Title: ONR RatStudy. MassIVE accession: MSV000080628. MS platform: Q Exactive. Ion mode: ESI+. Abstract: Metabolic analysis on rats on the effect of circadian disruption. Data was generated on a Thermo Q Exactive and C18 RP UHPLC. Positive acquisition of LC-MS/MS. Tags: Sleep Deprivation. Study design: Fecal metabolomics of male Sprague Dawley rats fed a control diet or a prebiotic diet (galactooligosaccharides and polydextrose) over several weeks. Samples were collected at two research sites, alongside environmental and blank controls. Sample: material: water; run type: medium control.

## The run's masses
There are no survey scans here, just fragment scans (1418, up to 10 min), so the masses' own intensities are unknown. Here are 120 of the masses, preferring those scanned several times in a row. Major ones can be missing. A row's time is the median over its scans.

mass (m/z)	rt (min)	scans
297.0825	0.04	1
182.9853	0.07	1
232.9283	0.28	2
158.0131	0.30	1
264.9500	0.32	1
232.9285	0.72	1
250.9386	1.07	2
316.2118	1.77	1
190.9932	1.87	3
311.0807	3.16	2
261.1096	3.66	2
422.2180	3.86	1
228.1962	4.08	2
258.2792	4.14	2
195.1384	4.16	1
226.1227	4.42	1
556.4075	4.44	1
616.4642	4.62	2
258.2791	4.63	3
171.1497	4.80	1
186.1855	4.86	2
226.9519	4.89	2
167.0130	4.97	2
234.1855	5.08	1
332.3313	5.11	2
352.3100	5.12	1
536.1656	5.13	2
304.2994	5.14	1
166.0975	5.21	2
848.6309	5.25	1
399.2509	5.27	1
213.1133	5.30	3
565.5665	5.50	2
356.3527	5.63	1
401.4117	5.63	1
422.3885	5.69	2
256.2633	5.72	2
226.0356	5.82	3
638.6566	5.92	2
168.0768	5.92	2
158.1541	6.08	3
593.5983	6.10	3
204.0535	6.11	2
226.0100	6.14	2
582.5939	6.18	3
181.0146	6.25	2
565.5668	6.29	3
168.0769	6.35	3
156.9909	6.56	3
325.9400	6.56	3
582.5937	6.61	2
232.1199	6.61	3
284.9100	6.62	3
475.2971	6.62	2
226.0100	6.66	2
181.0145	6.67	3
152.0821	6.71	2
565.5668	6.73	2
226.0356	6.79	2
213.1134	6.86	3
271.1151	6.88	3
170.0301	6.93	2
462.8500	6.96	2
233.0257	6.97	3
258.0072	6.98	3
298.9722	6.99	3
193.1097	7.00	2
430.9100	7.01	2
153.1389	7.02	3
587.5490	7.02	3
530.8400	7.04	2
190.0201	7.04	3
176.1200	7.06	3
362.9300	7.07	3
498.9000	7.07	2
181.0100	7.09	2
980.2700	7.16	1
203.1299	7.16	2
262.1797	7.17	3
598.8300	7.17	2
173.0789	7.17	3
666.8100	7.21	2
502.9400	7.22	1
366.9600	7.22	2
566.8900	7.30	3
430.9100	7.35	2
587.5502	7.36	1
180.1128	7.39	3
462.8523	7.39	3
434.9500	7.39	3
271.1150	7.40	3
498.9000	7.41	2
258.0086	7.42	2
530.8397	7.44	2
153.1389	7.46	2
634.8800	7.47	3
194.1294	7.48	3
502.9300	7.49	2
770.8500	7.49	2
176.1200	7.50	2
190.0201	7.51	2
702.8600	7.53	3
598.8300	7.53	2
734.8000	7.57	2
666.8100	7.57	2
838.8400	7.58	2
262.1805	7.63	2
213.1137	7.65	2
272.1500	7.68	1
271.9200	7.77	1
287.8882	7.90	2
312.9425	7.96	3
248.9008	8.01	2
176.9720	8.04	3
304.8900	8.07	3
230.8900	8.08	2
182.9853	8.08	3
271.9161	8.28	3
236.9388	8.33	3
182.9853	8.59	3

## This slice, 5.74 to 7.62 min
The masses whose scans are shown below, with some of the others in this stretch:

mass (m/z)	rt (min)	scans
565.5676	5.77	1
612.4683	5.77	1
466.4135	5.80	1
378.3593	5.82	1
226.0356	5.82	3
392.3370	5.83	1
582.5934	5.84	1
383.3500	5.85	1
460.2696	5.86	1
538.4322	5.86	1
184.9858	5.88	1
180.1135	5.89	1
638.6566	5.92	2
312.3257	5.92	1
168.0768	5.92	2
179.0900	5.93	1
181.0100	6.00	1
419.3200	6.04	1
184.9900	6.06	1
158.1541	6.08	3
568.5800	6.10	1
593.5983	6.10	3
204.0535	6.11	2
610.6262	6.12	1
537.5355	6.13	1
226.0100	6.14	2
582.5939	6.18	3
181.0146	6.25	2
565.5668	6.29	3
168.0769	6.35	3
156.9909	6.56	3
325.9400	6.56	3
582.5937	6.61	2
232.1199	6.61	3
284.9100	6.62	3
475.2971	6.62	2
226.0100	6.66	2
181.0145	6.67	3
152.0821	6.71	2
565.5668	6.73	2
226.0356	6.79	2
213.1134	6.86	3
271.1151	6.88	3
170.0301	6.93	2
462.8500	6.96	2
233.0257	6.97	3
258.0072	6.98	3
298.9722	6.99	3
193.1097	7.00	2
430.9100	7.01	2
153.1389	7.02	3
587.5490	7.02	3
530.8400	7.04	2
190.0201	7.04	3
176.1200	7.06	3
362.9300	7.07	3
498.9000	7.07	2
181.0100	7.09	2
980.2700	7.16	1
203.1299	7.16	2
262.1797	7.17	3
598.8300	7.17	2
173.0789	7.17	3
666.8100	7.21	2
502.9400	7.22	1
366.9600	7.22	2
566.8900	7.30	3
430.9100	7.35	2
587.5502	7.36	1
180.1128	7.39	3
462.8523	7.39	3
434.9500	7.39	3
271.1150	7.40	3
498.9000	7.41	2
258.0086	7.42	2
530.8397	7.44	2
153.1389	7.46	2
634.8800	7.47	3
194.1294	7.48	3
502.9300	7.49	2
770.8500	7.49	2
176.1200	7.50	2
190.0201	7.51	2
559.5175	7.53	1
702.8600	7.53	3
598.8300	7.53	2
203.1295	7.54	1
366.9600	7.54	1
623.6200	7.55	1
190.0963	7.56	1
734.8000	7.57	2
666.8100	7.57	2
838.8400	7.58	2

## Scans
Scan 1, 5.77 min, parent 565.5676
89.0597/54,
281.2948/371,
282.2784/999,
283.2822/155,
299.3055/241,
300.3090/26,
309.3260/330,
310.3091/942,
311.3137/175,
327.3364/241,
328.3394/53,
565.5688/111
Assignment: [M+H]+ of C36H72N2O2; probably N-[2-(hexadecanoylamino)ethyl]octadecanamide, CCCCCCCCCCCCCCCCCC(=O)NCCNC(=O)CCCCCCCCCCCCCCC or a near isomer. Estimated probability 0.73. Class: Fatty Acyls.
Fragment ions:
565.5688: precursor
327.3364: C20H43N2O+
310.3091: C20H40NO+
309.3260: C20H41N2+
299.3055: C18H39N2O+
282.2784: C18H36NO+
281.2948: C18H37N2+

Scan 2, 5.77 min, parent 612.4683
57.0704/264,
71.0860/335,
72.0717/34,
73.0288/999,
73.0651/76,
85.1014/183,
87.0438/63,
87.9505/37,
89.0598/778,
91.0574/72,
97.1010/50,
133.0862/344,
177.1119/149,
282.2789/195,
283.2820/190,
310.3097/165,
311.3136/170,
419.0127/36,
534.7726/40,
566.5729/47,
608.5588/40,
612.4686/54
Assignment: Likely formula C31H62O10 ([M+NH4]+, ion C31H66NO10+). A better scan would help confirm this. Estimated probability 0.91.
Fragment ions:
612.4686: precursor
310.3097: C20H40NO+
282.2789: C18H36NO+
177.1119: C8H17O4+
133.0862: C6H13O3+
97.1010: C7H13+
89.0598: C4H9O2+
87.0438: C4H7O2+
85.1014: C6H13+
73.0651: C4H9O+
73.0288: C3H5O2+
71.0860: C5H11+
57.0704: C4H9+

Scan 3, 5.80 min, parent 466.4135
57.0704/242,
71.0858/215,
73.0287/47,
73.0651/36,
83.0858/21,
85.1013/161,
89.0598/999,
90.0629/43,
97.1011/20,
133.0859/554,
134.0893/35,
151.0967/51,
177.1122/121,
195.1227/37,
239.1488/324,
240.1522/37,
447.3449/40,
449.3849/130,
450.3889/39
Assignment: Tentatively CCCCCCCCCCCCCCCOCCOCCOCCOCCOCCO or a related isomer (C25H52O6, [M+NH4]+). Estimated probability 0.57.
Fragment ions:
449.3849: C25H53O6+ loss of NH3
239.1488: C10H23O6+
151.0967: C6H15O4+
85.1013: C6H13+
73.0287: C3H5O2+
71.0858: C5H11+
57.0704: C4H9+

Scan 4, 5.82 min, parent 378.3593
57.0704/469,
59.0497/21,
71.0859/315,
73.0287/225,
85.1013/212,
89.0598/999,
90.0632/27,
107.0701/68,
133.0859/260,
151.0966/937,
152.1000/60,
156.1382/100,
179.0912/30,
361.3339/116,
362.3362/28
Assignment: [M+NH4]+ of C21H44O4; probably 2-[2-(2-pentadecoxyethoxy)ethoxy]ethanol, CCCCCCCCCCCCCCCOCCOCCOCCO or a near isomer. Estimated probability 0.70. Class: Organooxygen compounds.
Fragment ions:
361.3339: C21H45O4+ loss of NH3
156.1382: C9H18NO+
151.0966: C6H15O4+
107.0701: C4H11O3+
85.1013: C6H13+
73.0287: C3H5O2+
71.0859: C5H11+
57.0704: C4H9+

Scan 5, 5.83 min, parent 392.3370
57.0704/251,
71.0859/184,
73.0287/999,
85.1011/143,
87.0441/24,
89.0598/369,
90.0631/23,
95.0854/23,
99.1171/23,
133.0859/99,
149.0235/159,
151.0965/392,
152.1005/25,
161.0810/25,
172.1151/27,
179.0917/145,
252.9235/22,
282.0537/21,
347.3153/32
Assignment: Likely formula C21H42O5 ([M+NH4]+, ion C21H46NO5+). Estimated probability 0.74.
Fragment ions:
179.0917: C7H15O5+
151.0965: C6H15O4+
85.1011: C6H13+
73.0287: C3H5O2+
71.0859: C5H11+
57.0704: C4H9+
Ranked candidates for C21H42O5 [M+NH4]+:
CCCCCCCCCCCCCCOCCOCCOCCOC=O (in silico) 17%
other 83%

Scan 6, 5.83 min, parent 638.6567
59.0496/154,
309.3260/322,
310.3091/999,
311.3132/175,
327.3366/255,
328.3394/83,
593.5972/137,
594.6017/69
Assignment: Formula candidates: C40H84N3O2+, score 0.12. Losses from the precursor: C2H7N to 593.5972. Fragments with one fitting formula: 59.0496 C3H7O+.

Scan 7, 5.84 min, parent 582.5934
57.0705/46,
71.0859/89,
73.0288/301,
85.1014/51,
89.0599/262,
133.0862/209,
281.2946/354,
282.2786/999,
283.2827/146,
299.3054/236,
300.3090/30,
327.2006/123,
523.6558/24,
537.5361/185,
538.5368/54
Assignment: Elutes with scan 1, and together they fit one molecule, C36H72N2O2, as [M+H]+ there and [M+NH4]+ here. That would make the ion C36H76N3O2+.
Fragment ions:
537.5361: C34H69N2O2+ loss of C2H7N
299.3054: C18H39N2O+
282.2786: C18H36NO+
281.2946: C18H37N2+
85.1014: C6H13+
73.0288: C3H5O2+
71.0859: C5H11+
57.0705: C4H9+
Ranked candidates for C36H72N2O2 [M+NH4]+:
N-[2-(hexadecanoylamino)ethyl]octadecanamide, CCCCCCCCCCCCCCCCCC(=O)NCCNC(=O)CCCCCCCCCCCCCCC 16%
other 84%

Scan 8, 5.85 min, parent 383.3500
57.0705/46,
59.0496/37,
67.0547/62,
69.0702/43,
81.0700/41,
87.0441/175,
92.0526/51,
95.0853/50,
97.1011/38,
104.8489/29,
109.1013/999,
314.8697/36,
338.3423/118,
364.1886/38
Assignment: Likely formula C24H46O3 ([M+H]+, ion C24H47O3+). Estimated probability 0.88.
Fragment ions:
109.1013: C8H13+
95.0853: C7H11+
87.0441: C4H7O2+
81.0700: C6H9+
69.0702: C5H9+
67.0547: C5H7+
57.0705: C4H9+

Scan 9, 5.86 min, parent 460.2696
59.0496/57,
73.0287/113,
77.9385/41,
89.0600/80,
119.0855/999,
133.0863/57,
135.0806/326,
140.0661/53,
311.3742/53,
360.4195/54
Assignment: Tentative composition C27H34N5O2+. A better scan would help confirm this. Estimated probability 0.73.
Fragment ions:
135.0806: C9H11O+
119.0855: C9H11+
73.0287: C3H5O2+
59.0496: C3H7O+

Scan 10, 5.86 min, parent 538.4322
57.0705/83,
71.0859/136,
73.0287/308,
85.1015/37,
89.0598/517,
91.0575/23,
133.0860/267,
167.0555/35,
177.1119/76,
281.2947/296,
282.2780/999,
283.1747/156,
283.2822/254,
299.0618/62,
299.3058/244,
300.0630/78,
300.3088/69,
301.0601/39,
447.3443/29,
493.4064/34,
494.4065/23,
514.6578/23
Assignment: Tentative composition C28H60NO8+. Estimated probability 0.82.
Fragment ions:
283.1747: C12H27O7+
282.2780: C18H36NO+
73.0287: C3H5O2+
71.0859: C5H11+
57.0705: C4H9+

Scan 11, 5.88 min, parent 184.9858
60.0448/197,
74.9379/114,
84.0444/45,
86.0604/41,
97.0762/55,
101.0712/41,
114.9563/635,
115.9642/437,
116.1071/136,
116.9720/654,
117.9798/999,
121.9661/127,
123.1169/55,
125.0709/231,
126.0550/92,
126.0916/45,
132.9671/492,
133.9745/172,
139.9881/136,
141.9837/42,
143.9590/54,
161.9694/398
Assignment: Reads as inorganic or metal-containing ion. Estimated probability 0.80.

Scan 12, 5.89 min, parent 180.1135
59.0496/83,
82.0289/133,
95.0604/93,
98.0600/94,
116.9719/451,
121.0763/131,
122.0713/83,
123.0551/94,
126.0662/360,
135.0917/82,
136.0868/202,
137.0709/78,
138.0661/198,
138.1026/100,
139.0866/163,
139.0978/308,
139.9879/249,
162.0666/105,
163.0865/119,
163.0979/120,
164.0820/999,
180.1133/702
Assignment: Tentative composition C9H14N3O+. Estimated probability 0.81.
Fragment ions:
180.1133: precursor
164.0820: C8H10N3O+ loss of CH4
163.0865: C9H11N2O+ loss of NH3
139.0866: C7H11N2O+ loss of C2H3N
138.1026: C7H12N3+ loss of C2H2O
138.0661: C6H8N3O+ loss of C3H6
137.0709: C7H9N2O+ loss of C2H5N
136.0868: C7H10N3+ loss of C2H4O
135.0917: C8H11N2+ loss of CH3NO
126.0662: C5H8N3O+ loss of C4H6
123.0551: C6H7N2O+ loss of C3H7N
122.0713: C6H8N3+ loss of C3H6O
121.0763: C7H9N2+ loss of C2H5NO
98.0600: C5H8NO+ loss of C4H6N2
95.0604: C5H7N2+ loss of C4H7NO
82.0289: C4H4NO+ loss of C5H10N2
59.0496: C3H7O+ loss of C6H7N3

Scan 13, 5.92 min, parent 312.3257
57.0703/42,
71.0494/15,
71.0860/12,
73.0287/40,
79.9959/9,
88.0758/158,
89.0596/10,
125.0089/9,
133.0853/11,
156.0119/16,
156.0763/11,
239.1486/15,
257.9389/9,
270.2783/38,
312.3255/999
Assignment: Tentative composition C20H42NO+. A better scan would help confirm this. Estimated probability 0.89.
Fragment ions:
312.3255: precursor
270.2783: C17H36NO+ loss of C3H6
88.0758: C4H10NO+
71.0860: C5H11+
71.0494: C4H7O+
57.0703: C4H9+
Ranked candidates for C20H41NO [M+H]+:
4-hexadecylmorpholine, CCCCCCCCCCCCCCCCN1CCOCC1 10%
Icosanamide, CCCCCCCCCCCCCCCCCCCC(N)=O 3%
other 87%

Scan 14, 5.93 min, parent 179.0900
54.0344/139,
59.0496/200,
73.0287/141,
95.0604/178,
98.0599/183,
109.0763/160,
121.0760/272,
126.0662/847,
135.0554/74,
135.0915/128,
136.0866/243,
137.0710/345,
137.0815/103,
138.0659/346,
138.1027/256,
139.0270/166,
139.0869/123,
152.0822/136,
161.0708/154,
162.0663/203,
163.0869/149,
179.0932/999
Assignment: Fragments with one fitting formula: 109.0763 C6H9N2+, 95.0604 C5H7N2+, 73.0287 C3H5O2+, 59.0496 C3H7O+, 54.0344 C3H4N+.

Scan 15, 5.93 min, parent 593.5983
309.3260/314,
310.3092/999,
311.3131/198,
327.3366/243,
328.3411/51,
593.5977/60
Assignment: [M+H]+ of C38H76N2O2; probably CCCCCCCCCCCCCCCCCC(=O)NCCNC(=O)CCCCCCCCCCCCCCCCC or a near isomer. Estimated probability 0.75. Class: Fatty Acyls.
Fragment ions:
593.5977: precursor
327.3366: C20H43N2O+
310.3092: C20H40NO+
309.3260: C20H41N2+

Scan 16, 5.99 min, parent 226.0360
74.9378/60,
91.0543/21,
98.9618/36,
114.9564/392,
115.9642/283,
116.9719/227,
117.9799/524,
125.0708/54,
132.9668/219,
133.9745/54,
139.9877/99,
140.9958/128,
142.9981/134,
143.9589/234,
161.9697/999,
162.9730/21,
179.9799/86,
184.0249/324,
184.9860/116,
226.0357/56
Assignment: Reads as inorganic or metal-containing ion. Estimated probability 0.80.

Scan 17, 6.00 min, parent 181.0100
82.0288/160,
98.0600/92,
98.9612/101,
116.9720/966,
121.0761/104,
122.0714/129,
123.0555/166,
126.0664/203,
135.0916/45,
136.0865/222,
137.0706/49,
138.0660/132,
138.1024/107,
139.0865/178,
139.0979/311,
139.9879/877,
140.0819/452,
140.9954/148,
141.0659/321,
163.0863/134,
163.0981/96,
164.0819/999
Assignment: Unassigned.

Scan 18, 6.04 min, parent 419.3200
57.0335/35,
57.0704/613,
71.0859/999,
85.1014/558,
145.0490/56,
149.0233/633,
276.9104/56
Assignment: Formula candidates: C23H47O4S+, score 0.42. Fragments with one fitting formula: 85.1014 C6H13+, 71.0859 C5H11+, 57.0704 C4H9+.

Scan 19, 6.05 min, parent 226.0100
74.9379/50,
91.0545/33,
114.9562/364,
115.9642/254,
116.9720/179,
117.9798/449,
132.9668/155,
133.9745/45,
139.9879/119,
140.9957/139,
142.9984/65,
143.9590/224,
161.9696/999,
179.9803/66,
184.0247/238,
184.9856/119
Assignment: Reads as inorganic or metal-containing ion. Estimated probability 0.80.

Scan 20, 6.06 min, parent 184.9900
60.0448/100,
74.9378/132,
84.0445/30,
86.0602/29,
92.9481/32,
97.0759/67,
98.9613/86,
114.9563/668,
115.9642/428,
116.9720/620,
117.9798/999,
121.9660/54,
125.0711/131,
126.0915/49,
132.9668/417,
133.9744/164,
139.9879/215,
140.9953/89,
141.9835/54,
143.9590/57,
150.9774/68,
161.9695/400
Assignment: Reads as inorganic or metal-containing ion. Estimated probability 0.80.

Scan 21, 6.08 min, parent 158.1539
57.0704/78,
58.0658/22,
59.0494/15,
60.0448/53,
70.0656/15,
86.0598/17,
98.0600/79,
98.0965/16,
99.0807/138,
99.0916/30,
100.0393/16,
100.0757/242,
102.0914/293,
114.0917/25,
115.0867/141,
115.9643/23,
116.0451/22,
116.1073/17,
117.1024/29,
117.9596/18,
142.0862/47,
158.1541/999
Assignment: Likely formula C9H19NO ([M+H]+, ion C9H20NO+). Estimated probability 0.89.
Fragment ions:
158.1541: precursor
116.1073: C6H14NO+ loss of C3H6
114.0917: C6H12NO+ loss of C3H8
102.0914: C5H12NO+ loss of C4H8
100.0757: C5H10NO+ loss of C4H10
99.0807: C6H11O+ loss of C3H9N
98.0965: C6H12N+ loss of C3H8O
86.0598: C4H8NO+ loss of C5H12
70.0656: C4H8N+ loss of C5H12O
60.0448: C2H6NO+ loss of C7H14
59.0494: C3H7O+ loss of C6H13N
58.0658: C3H8N+ loss of C6H12O
57.0704: C4H9+ loss of C5H11NO
Ranked candidates for C9H19NO [M+H]+:
N,N-dibutylformamide, CCCCN(C=O)CCCC 8%
N-heptylacetamide, CCCCCCCNC(C)=O 5%
3-methyl-N-propylpentanamide, CCCNC(=O)CC(C)CC 5%
other 82%

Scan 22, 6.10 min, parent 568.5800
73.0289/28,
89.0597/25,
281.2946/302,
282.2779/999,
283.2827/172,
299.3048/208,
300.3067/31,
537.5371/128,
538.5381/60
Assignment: Tentatively N-[2-(hexadecanoylamino)ethyl]heptadecanamide, CCCCCCCCCCCCCCCCC(=O)NCCNC(=O)CCCCCCCCCCCCCCC or a related isomer (C35H70N2O2, [M+NH4]+). Estimated probability 0.60.
Fragment ions:
537.5371: C34H69N2O2+ loss of CH5N
299.3048: C18H39N2O+
282.2779: C18H36NO+
281.2946: C18H37N2+

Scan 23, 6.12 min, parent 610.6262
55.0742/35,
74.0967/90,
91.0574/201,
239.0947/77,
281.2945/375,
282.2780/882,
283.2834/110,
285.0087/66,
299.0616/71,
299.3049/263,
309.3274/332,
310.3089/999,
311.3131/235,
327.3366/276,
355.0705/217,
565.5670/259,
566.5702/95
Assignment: Appears at about the same time as scan 15, and together they fit one molecule, C38H76N2O2, as [M+H]+ there and [M+NH4]+ here. That would make the ion C38H80N3O2+.
Fragment ions:
565.5670: C36H73N2O2+ loss of C2H7N
327.3366: C20H43N2O+
310.3089: C20H40NO+
309.3274: C20H41N2+
299.3049: C18H39N2O+
282.2780: C18H36NO+
281.2945: C18H37N2+
74.0967: C4H12N+

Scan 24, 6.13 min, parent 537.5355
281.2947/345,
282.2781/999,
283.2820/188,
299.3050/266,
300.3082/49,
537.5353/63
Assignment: Tentatively N-[2-(hexadecanoylamino)ethyl]hexadecanamide, CCCCCCCCCCCCCCCC(=O)NCCNC(=O)CCCCCCCCCCCCCCC or a related isomer (C34H68N2O2, [M+H]+). Estimated probability 0.68. Class: Fatty Acyls.
Fragment ions:
537.5353: precursor
299.3050: C18H39N2O+
282.2781: C18H36NO+
281.2947: C18H37N2+

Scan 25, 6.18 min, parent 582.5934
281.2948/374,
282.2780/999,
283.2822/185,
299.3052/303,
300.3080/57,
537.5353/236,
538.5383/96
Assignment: [M+NH4]+ of C36H72N2O2; probably N-[2-(hexadecanoylamino)ethyl]octadecanamide, CCCCCCCCCCCCCCCCCC(=O)NCCNC(=O)CCCCCCCCCCCCCCC or a near isomer. Estimated probability 0.72.
Fragment ions:
537.5353: C34H69N2O2+ loss of C2H7N
299.3052: C18H39N2O+
282.2780: C18H36NO+
281.2948: C18H37N2+

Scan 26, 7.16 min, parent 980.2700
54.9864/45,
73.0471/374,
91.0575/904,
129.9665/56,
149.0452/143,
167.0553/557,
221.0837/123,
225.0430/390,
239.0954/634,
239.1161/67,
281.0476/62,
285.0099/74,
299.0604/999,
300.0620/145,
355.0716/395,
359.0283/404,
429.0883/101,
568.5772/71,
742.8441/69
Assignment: Reads as siloxane background ion. Estimated probability 0.95.

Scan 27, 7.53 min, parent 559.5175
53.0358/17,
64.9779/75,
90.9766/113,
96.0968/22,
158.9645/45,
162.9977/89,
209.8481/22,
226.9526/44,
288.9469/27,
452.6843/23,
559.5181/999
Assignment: Reads as inorganic or metal-containing ion. Estimated probability 0.80.

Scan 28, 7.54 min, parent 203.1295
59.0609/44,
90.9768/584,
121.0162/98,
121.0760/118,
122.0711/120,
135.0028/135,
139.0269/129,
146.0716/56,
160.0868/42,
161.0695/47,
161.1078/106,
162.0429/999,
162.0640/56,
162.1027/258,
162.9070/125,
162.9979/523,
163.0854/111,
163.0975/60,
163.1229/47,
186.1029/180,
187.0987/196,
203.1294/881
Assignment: Tentative composition C11H15N4+. A better scan would help confirm this.

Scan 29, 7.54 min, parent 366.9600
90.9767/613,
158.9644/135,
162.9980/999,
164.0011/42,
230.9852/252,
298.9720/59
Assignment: Reads as inorganic or metal-containing ion. Estimated probability 0.80.

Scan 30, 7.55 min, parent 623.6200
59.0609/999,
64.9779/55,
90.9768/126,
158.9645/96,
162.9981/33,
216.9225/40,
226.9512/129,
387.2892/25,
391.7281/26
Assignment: Tentative composition C38H79N4O2+. Another ion of the same compound would help confirm this. Estimated probability 0.70.
Fragment ions:
59.0609: C2H7N2+

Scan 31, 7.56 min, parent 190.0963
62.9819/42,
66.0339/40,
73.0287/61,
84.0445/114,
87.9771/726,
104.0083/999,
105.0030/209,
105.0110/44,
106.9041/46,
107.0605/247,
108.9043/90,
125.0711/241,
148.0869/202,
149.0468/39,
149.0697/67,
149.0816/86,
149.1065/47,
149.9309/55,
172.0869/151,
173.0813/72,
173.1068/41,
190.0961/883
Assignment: Tentative composition C10H12N3O+. This spectrum alone may not be enough to confirm it.

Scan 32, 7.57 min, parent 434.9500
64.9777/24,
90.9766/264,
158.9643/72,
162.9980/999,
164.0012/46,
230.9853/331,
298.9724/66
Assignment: Reads as inorganic or metal-containing ion. Estimated probability 0.80.

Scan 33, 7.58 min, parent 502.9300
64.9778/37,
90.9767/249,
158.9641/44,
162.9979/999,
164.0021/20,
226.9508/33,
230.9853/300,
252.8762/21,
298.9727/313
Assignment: Reads as inorganic or metal-containing ion. Estimated probability 0.80.

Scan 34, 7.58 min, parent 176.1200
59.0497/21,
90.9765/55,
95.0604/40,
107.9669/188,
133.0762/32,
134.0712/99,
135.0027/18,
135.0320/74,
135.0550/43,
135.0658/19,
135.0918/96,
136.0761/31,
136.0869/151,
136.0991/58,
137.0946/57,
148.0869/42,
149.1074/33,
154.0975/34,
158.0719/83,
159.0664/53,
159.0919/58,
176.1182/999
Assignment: Tentative composition C10H14N3+. Estimated probability 0.88.
Fragment ions:
176.1182: precursor
159.0919: C10H11N2+ loss of NH3
149.1074: C9H13N2+ loss of HCN
148.0869: C8H10N3+ loss of C2H4
137.0946: C7H11N3+•
136.0991: C8H12N2+•
136.0869: C7H10N3+ loss of C3H4
135.0918: C8H11N2+ loss of C2H3N
134.0712: C7H8N3+ loss of C3H6
133.0762: C8H9N2+ loss of C2H5N
95.0604: C5H7N2+ loss of C5H7N

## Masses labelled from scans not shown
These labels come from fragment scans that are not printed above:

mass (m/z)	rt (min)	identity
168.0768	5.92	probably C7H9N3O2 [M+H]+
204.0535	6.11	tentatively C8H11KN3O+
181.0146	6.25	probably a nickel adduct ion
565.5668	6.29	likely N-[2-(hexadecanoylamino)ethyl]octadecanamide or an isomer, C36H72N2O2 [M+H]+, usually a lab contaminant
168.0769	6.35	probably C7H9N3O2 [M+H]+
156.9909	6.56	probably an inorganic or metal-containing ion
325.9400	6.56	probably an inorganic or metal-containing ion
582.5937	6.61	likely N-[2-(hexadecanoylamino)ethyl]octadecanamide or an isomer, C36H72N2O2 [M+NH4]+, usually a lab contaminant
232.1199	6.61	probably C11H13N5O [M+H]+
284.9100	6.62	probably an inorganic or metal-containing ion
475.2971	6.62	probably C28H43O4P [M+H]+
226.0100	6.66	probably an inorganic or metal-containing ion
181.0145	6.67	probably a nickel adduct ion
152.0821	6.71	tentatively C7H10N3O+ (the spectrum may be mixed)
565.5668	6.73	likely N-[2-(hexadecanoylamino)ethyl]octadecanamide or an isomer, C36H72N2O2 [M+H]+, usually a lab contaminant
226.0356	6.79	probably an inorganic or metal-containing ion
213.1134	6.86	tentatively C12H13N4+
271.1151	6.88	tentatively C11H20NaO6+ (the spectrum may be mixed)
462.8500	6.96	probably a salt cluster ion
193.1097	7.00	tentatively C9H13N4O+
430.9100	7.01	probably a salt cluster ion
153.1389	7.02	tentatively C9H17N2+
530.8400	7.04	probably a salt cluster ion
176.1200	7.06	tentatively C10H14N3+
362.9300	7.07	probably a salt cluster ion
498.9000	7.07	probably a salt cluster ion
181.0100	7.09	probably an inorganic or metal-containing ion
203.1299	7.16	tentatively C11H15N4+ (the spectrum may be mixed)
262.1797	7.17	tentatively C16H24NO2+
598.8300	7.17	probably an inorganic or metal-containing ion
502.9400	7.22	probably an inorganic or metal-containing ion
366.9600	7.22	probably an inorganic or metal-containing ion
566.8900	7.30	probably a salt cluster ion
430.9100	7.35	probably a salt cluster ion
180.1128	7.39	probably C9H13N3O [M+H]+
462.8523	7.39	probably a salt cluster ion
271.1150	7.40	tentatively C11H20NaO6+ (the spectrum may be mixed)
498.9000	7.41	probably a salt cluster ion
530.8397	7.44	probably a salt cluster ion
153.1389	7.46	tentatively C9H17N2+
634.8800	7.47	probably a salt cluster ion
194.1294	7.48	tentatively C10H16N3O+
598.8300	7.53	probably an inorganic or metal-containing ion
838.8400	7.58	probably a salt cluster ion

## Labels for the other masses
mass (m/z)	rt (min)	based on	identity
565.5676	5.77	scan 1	likely N-[2-(hexadecanoylamino)ethyl]octadecanamide or an isomer, C36H72N2O2 [M+H]+, usually a lab contaminant
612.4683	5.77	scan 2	probably C31H62O10 [M+NH4]+, in a PEG-type series, so probably a contaminant
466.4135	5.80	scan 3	tentatively CCCCCCCCCCCCCCCOCCOCCOCCOCCOCCO or an isomer, C25H52O6 [M+NH4]+, usually a lab contaminant
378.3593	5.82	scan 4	likely 2-[2-(2-pentadecoxyethoxy)ethoxy]ethanol or an isomer, C21H44O4 [M+NH4]+, usually a lab contaminant
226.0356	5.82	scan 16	probably an inorganic or metal-containing ion
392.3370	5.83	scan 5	probably C21H42O5 [M+NH4]+, in a PEG-type series, so probably a contaminant
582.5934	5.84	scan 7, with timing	probably [M+NH4]+ of the molecule that gives 565.5676 (likely N-[2-(hexadecanoylamino)ethyl]octadecanamide or an isomer), usually a lab contaminant
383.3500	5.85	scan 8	probably C24H46O3 [M+H]+
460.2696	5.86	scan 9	tentatively C27H34N5O2+
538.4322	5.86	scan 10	tentatively C28H60NO8+
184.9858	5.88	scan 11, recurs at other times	probably an inorganic or metal-containing ion (perhaps background, or a peak's tail)
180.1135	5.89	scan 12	tentatively C9H14N3O+
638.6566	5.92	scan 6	unknown
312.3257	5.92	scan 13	tentatively C20H42NO+
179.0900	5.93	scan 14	unknown
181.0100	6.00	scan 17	unknown
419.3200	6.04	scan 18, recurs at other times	unknown (perhaps background, or a peak's tail)
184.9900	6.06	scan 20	probably an inorganic or metal-containing ion
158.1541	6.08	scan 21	probably C9H19NO [M+H]+
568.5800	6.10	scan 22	tentatively N-[2-(hexadecanoylamino)ethyl]heptadecanamide or an isomer, C35H70N2O2 [M+NH4]+, usually a lab contaminant
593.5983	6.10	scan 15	likely CCCCCCCCCCCCCCCCCC(=O)NCCNC(=O)CCCCCCCCCCCCCCCCC or an isomer, C38H76N2O2 [M+H]+, usually a lab contaminant
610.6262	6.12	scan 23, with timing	probably [M+NH4]+ of the molecule that gives 593.5983 (C38H76N2O2), usually a lab contaminant
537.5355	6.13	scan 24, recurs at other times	tentatively N-[2-(hexadecanoylamino)ethyl]hexadecanamide or an isomer, C34H68N2O2 [M+H]+, usually a lab contaminant (perhaps background, or a peak's tail)
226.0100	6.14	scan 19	probably an inorganic or metal-containing ion
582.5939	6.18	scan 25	likely N-[2-(hexadecanoylamino)ethyl]octadecanamide or an isomer, C36H72N2O2 [M+NH4]+, usually a lab contaminant
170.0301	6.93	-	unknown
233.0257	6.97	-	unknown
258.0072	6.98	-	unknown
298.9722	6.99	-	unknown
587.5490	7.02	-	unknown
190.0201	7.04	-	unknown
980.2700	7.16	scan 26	probably a siloxane background ion
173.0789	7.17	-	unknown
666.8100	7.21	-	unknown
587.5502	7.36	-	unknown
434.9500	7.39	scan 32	probably an inorganic or metal-containing ion
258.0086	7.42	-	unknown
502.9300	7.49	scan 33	probably an inorganic or metal-containing ion
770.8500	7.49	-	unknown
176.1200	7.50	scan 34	tentatively C10H14N3+
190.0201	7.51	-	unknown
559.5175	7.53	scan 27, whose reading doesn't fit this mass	unknown
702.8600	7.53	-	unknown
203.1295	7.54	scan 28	tentatively C11H15N4+
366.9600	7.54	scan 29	probably an inorganic or metal-containing ion
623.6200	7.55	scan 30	tentatively C38H79N4O2+
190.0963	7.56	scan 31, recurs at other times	tentatively C10H12N3O+ (perhaps background, or a peak's tail)
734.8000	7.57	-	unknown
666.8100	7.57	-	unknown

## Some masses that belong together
- At 5.77 min, 2 masses probably come from one molecule, likely N-[2-(hexadecanoylamino)ethyl]octadecanamide or an isomer (C36H72N2O2), usually a lab contaminant: 565.5676 [M+H]+ and 582.5934 [M+NH4]+.
- At 6.10 min, 2 masses probably come from one molecule, likely CCCCCCCCCCCCCCCCCC(=O)NCCNC(=O)CCCCCCCCCCCCCCCCC or an isomer (C38H76N2O2), usually a lab contaminant: 593.5983 [M+H]+ and 610.6262 [M+NH4]+.